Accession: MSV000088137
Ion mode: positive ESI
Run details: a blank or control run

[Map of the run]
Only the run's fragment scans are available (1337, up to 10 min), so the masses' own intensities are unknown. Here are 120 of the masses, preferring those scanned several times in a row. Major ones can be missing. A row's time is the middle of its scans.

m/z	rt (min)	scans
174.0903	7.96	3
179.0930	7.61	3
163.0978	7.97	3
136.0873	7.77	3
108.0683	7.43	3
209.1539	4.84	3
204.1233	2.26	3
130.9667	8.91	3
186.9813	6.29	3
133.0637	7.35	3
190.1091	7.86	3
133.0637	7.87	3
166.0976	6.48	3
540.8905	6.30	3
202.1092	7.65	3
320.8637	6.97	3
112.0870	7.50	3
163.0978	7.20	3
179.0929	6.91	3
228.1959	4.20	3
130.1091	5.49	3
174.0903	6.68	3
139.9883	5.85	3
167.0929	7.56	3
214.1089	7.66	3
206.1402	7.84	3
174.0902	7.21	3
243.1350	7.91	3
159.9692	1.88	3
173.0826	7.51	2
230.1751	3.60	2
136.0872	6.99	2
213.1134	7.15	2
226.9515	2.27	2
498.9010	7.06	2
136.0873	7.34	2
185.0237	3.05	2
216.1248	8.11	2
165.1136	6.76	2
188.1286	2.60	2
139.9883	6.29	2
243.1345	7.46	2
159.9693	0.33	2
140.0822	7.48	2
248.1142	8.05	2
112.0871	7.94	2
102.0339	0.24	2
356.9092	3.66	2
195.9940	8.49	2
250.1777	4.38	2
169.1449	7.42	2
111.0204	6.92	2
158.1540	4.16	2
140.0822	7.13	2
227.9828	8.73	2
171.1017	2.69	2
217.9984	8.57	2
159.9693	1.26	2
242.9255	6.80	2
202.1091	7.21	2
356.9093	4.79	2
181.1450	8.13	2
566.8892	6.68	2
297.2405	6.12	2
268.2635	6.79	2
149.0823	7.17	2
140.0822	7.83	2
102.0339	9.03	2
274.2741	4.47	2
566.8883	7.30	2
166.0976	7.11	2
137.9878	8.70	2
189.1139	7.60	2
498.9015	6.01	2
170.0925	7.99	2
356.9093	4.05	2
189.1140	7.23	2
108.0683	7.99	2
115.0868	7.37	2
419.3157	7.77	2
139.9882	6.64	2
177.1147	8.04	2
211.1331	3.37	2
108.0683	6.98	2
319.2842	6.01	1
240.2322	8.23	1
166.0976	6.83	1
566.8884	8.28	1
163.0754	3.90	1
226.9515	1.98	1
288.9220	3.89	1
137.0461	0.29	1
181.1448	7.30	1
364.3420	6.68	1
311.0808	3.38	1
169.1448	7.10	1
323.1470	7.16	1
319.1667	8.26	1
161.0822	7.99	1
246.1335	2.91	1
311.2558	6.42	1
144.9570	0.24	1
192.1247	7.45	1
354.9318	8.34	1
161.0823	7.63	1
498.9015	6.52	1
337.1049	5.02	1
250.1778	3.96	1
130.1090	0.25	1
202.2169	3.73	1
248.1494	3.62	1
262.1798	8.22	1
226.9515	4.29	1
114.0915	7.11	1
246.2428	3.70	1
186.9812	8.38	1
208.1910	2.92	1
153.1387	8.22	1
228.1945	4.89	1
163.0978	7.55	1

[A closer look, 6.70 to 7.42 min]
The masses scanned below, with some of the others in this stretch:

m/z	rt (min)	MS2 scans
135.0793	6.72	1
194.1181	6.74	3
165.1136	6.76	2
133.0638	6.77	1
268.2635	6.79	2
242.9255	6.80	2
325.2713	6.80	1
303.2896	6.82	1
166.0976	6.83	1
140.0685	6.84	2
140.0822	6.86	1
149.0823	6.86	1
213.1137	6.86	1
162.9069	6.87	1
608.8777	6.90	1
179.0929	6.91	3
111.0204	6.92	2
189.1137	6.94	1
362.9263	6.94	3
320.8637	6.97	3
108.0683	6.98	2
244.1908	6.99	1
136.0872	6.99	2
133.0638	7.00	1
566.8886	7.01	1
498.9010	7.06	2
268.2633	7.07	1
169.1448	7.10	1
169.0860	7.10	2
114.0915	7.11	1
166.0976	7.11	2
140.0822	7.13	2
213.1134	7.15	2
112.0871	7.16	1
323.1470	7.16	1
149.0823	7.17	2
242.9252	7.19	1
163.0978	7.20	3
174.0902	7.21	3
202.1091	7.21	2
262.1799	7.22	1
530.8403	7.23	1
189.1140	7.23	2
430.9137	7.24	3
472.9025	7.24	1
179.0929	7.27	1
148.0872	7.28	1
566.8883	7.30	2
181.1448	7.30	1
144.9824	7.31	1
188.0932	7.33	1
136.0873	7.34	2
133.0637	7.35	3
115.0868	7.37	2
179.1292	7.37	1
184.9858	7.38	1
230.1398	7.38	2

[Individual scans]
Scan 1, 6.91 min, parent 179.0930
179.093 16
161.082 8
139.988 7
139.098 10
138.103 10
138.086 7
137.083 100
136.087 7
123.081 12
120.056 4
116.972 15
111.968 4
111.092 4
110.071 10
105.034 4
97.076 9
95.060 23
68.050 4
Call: C8H11N4O+; most likely C8H10N4O as [M+H]+. No structure assigned.
Annotated peaks:
- 179.093 C8H11N4O+ precursor
- 161.082 C8H9N4+ loss of H2O
- 137.083 C6H9N4+ loss of C2H2O
- 136.087 C7H10N3+ loss of HNCO
- 120.056 C6H6N3+ loss of C2H5NO
- 111.092 C6H11N2+ loss of C2N2O
- 110.071 C5H8N3+ loss of C3H3NO
- 97.076 C5H9N2+ loss of C3H2N2O
- 95.060 C5H7N2+ loss of C3H4N2O

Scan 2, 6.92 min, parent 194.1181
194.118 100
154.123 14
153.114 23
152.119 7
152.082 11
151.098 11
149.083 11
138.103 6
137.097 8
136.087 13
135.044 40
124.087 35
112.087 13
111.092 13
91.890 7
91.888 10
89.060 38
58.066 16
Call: C11H16NO2+; most likely C11H15NO2 as [M+H]+. No structure assigned. This scan alone may not settle the call.
Annotated peaks:
- 194.118 C11H16NO2+ precursor
- 151.098 C9H13NO+•
- 149.083 C9H11NO+•
- 137.097 C9H13O+ loss of C2H3NO
- 136.087 C9H12O+•
- 135.044 C8H7O2+ loss of C3H9N
- 58.066 C3H8N+ loss of C8H8O2

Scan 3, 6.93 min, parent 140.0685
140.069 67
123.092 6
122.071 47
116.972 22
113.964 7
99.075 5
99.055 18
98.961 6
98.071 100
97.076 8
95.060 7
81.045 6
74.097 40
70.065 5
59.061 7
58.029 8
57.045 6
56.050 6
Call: Fragments with one fitting formula: 99.055 C4H7N2O+, 98.071 C4H8N3+, 95.060 C5H7N2+, 81.045 C4H5N2+, 59.061 C2H7N2+, 58.029 C2H4NO+, 56.050 C3H6N+.

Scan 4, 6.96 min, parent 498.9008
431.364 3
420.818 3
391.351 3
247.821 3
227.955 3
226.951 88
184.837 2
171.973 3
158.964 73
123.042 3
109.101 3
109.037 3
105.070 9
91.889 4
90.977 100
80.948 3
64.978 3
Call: Likely salt cluster ion.

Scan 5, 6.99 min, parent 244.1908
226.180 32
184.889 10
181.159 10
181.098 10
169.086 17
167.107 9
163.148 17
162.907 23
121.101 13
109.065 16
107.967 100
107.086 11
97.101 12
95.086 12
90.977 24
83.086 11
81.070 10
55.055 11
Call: C13H26NO3+; most likely C13H25NO3 as [M+H]+. No structure assigned.

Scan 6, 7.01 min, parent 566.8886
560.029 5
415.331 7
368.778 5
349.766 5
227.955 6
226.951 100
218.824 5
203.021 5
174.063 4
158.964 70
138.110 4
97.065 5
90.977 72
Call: Likely salt cluster ion.

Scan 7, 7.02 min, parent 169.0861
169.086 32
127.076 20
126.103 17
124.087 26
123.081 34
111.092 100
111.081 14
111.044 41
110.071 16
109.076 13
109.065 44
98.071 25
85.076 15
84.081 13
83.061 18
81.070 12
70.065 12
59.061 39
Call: Neutral losses: C2H2O to 127.076, CH2O2 to 123.081, C2H4O2 to 109.065. Fragments with one fitting formula: 127.076 C7H11O2+, 124.087 C6H10N3+, 123.081 C8H11O+, 111.092 C6H11N2+, 111.081 C7H11O+, 111.044 C6H7O2+, 109.076 C6H9N2+, 109.065 C7H9O+, 98.071 C4H8N3+, 81.070 C6H9+, 59.061 C2H7N2+.

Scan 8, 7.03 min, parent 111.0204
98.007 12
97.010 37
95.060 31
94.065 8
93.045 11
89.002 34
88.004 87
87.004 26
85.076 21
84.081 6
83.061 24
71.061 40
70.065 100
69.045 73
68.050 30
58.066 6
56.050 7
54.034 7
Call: No annotation.

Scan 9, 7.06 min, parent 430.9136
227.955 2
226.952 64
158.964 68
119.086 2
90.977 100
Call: Likely salt cluster ion.

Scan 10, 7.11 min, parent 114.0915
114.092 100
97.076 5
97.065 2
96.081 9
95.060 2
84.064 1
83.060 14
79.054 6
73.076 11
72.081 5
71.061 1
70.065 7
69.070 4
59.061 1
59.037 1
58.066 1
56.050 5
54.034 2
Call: C6H12NO+; most likely C6H11NO as [M+H]+. No structure assigned.
Annotated peaks:
- 114.092 C6H12NO+ precursor
- 97.065 C6H9O+ loss of NH3
- 96.081 C6H10N+ loss of H2O
- 79.054 C6H7+ loss of H2O + NH3
- 72.081 C4H10N+ loss of C2H2O
- 70.065 C4H8N+ loss of C2H4O
- 69.070 C5H9+ loss of CH3NO
- 58.066 C3H8N+ loss of C3H4O
- 56.050 C3H6N+ loss of C3H6O
- 54.034 C3H4N+ loss of C3H8O

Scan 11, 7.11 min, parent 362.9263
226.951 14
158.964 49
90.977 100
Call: Likely salt cluster ion.

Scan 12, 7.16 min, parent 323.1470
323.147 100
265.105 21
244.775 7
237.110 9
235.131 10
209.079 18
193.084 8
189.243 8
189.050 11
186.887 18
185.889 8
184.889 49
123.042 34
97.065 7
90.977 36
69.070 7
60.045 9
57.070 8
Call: Best ion formula, uncertain: C15H24NaO6+.

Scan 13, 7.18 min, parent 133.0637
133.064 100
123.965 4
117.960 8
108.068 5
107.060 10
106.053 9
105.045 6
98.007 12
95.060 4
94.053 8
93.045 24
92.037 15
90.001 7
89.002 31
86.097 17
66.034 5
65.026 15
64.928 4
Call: Neutral losses: HCN to 106.053. Fragments with one fitting formula: 105.045 C6H5N2+, 93.045 C5H5N2+, 86.097 C5H12N+, 66.034 C4H4N+. Commonly read as 86.097 (leucine or isoleucine immonium), though other structures fit.

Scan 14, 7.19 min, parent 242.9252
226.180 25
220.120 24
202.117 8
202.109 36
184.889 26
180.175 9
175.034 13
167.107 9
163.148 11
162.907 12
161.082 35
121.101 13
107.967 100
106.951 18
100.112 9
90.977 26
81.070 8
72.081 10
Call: No annotation.

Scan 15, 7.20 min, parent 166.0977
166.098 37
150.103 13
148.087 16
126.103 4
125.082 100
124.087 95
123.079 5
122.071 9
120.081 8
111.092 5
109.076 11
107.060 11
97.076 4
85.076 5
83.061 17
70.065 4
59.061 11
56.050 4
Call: C8H12N3O+; most likely C8H11N3O as [M+H]+. No structure assigned.
Candidates for C8H11N3O [M+H]+, with the chance of each:
- N-(2,5-dimethylpyrimidin-4-yl)acetamide, CC(=O)Nc1nc(C)ncc1C (in silico), p=0.09
- CC(=O)Nc1cnc(C)nc1C (in silico), p=0.04
- CC(=O)Nc1nc(C)cnc1C (in silico), p=0.04
- other, p=0.83
Annotated peaks:
- 166.098 C8H12N3O+ precursor
- 148.087 C8H10N3+ loss of H2O
- 124.087 C6H10N3+ loss of C2H2O
- 122.071 C6H8N3+ loss of C2H4O
- 111.092 C6H11N2+ loss of C2HNO
- 109.076 C6H9N2+ loss of C2H3NO
- 107.060 C6H7N2+ loss of C2H5NO
- 85.076 C4H9N2+ loss of C4H3NO
- 83.061 C4H7N2+ loss of C4H5NO
- 59.061 C2H7N2+ loss of C6H5NO
- 56.050 C3H6N+ loss of C5H6N2O

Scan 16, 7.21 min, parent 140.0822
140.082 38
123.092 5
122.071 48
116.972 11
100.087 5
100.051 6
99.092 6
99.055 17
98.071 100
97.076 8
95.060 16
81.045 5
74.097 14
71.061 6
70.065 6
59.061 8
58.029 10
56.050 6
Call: C6H10N3O+; most likely C6H9N3O as [M+H]+. No structure assigned.
Annotated peaks:
- 140.082 C6H10N3O+ precursor
- 122.071 C6H8N3+ loss of H2O
- 100.051 C3H6N3O+ loss of C3H4
- 99.055 C4H7N2O+ loss of C2H3N
- 98.071 C4H8N3+ loss of C2H2O
- 97.076 C5H9N2+ loss of HNCO
- 95.060 C5H7N2+ loss of CH3NO
- 81.045 C4H5N2+ loss of C2H5NO
- 71.061 C3H7N2+ loss of C3H3NO
- 70.065 C4H8N+ loss of C2H2N2O
- 59.061 C2H7N2+ loss of C4H3NO
- 58.029 C2H4NO+ loss of C4H6N2
- 56.050 C3H6N+ loss of C3H4N2O

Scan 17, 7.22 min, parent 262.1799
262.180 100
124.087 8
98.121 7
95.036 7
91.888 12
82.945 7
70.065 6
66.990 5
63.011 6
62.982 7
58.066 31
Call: Best ion formula, uncertain: C16H24NO2+.
Candidates for C16H25NO3 [M+H-H2O]+, with the chance of each:
- Axomadol, COc1cccc(C2(O)CC(O)CCC2CN(C)C)c1, p=0.27
- other, p=0.73
Annotated peaks:
- 262.180 C16H24NO2+ precursor
- 95.036 C5H5NO+•
- 70.065 C4H8N+ loss of C12H16O2
- 63.011 C4HN+•
- 58.066 C3H8N+

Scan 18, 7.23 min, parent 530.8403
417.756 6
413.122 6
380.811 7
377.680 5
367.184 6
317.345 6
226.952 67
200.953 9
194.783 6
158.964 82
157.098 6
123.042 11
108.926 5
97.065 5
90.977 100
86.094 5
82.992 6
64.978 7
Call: Reads as salt cluster ion (C5H9O12Cl2Na7K+).

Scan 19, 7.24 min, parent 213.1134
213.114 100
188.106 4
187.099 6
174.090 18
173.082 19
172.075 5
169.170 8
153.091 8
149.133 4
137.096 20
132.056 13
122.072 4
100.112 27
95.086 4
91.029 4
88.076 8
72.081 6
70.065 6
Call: Fragments with one fitting formula: 173.082 C9H9N4+, 137.096 C9H13O+, 132.056 C7H6N3+, 100.112 C6H14N+, 95.086 C7H11+, 91.029 C5H3N2+, 72.081 C4H10N+.

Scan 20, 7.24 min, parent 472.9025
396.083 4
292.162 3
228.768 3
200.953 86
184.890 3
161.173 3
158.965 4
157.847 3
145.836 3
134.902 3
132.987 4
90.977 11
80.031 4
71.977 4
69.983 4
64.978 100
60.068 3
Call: Likely inorganic or metal-containing ion. This scan alone may not settle the call.

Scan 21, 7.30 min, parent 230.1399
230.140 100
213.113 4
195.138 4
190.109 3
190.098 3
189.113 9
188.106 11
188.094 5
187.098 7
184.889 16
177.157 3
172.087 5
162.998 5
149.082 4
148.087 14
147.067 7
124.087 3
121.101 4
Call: Best ion formula, uncertain: C12H16N5+. This scan alone may not settle the call.
Annotated peaks:
- 230.140 C12H16N5+ precursor
- 213.113 C12H13N4+ loss of NH3
- 189.113 C10H13N4+ loss of C2H3N
- 188.106 C10H12N4+•
- 188.094 C9H10N5+ loss of C3H6
- 187.098 C10H11N4+ loss of C2H5N
- 172.087 C10H10N3+ loss of C2H6N2
- 149.082 C7H9N4+ loss of C5H7N
- 148.087 C8H10N3+ loss of C4H6N2
- 147.067 C7H7N4+ loss of C5H9N
- 124.087 C6H10N3+ loss of C6H6N2
- 121.101 C9H13+ loss of C3H3N5

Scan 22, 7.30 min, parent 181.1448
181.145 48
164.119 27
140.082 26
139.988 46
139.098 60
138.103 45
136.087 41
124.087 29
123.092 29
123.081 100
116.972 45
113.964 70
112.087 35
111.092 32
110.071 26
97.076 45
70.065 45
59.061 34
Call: The ion is C9H17N4+. This scan alone may not settle the call.
Annotated peaks:
- 181.145 C9H17N4+ precursor
- 164.119 C9H14N3+ loss of NH3
- 139.098 C6H11N4+ loss of C3H6
- 138.103 C7H12N3+ loss of C2H5N
- 136.087 C7H10N3+ loss of C2H7N
- 124.087 C6H10N3+ loss of C3H7N
- 123.092 C7H11N2+ loss of C2H6N2
- 112.087 C5H10N3+ loss of C4H7N
- 111.092 C6H11N2+ loss of C3H6N2
- 110.071 C5H8N3+ loss of C4H9N
- 97.076 C5H9N2+ loss of C4H8N2
- 70.065 C4H8N+ loss of C5H9N3
- 59.061 C2H7N2+ loss of C7H10N2

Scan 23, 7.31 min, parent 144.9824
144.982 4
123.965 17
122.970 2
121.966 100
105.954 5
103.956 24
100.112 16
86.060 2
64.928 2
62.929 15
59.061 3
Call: Likely inorganic or metal-containing ion.

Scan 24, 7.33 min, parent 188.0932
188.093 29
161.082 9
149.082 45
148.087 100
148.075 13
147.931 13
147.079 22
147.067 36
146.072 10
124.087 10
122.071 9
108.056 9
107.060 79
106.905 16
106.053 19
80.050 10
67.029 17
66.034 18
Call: Best ion formula, uncertain: C9H10N5+. This spectrum alone may not be enough to confirm it.
Annotated peaks:
- 188.093 C9H10N5+ precursor
- 161.082 C8H9N4+ loss of HCN
- 149.082 C7H9N4+ loss of C2HN
- 148.087 C8H10N3+ loss of CN2
- 148.075 C7H8N4+•
- 147.079 C8H9N3+•
- 147.067 C7H7N4+ loss of C2H3N
- 146.072 C8H8N3+ loss of CH2N2
- 122.071 C6H8N3+ loss of C3H2N2
- 108.056 C5H6N3+ loss of C4H4N2
- 107.060 C6H7N2+ loss of C3H3N3
- 106.053 C6H6N2+•
- 80.050 C5H6N+ loss of C4H4N4
- 67.029 C3H3N2+ loss of C6H7N3
- 66.034 C4H4N+ loss of C5H6N4

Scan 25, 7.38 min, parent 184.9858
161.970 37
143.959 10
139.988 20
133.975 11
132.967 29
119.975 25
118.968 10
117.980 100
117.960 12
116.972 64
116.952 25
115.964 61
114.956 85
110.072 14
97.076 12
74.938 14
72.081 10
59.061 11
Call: Likely inorganic or metal-containing ion. This scan alone may not settle the call.

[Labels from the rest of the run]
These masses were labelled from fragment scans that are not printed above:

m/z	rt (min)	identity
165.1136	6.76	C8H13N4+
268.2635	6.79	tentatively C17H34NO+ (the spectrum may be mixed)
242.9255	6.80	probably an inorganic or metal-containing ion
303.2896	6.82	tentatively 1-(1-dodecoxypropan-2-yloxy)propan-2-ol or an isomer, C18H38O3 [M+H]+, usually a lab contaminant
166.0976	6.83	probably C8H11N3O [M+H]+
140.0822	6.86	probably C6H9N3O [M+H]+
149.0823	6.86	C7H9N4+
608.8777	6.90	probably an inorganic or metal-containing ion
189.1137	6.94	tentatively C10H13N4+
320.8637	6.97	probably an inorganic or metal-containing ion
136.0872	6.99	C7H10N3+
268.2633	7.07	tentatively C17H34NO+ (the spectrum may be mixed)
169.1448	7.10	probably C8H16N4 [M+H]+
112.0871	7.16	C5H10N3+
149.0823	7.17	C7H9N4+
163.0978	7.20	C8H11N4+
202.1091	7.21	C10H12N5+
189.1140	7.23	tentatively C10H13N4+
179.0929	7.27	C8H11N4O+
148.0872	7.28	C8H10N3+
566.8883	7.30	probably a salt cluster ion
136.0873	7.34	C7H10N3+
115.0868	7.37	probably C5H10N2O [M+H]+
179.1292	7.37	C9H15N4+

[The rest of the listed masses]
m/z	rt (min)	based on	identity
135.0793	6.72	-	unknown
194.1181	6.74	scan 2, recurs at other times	probably C11H15NO2 [M+H]+ (perhaps background, or a peak's tail)
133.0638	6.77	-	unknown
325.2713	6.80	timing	probably [M+Na]+ of the molecule that gives 303.2896 (tentatively 1-(1-dodecoxypropan-2-yloxy)propan-2-ol or an isomer), usually a lab contaminant
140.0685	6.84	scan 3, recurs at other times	unknown (perhaps background, or a peak's tail)
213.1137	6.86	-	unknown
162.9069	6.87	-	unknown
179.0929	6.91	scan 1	probably C8H10N4O [M+H]+
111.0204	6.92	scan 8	unknown
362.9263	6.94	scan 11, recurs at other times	probably a salt cluster ion (perhaps background, or a peak's tail)
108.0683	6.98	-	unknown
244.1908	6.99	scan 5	probably C13H25NO3 [M+H]+
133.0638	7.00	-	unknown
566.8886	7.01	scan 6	probably a salt cluster ion
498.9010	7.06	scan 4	probably a salt cluster ion
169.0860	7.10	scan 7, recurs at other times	unknown (perhaps background, or a peak's tail)
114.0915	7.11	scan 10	probably C6H11NO [M+H]+
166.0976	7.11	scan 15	probably C8H11N3O [M+H]+
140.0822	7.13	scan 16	probably C6H9N3O [M+H]+
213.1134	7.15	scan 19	unknown
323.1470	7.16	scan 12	tentatively C15H24NaO6+
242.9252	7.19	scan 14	unknown
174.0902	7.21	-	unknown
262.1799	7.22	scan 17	tentatively C16H24NO2+
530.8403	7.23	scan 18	probably a salt cluster ion
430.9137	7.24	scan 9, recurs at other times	probably a salt cluster ion (perhaps background, or a peak's tail)
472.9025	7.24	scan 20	probably an inorganic or metal-containing ion
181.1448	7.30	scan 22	probably C9H17N4+
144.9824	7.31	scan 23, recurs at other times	probably an inorganic or metal-containing ion (perhaps background, or a peak's tail)
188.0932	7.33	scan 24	tentatively C9H10N5+
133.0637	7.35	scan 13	unknown
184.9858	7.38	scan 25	probably an inorganic or metal-containing ion
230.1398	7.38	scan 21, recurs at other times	tentatively C12H16N5+ (perhaps background, or a peak's tail)

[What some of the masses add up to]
- At 6.82 min, 2 masses probably come from one molecule, tentatively 1-(1-dodecoxypropan-2-yloxy)propan-2-ol or an isomer (C18H38O3), usually a lab contaminant: 303.2896 [M+H]+ and 325.2713 [M+Na]+.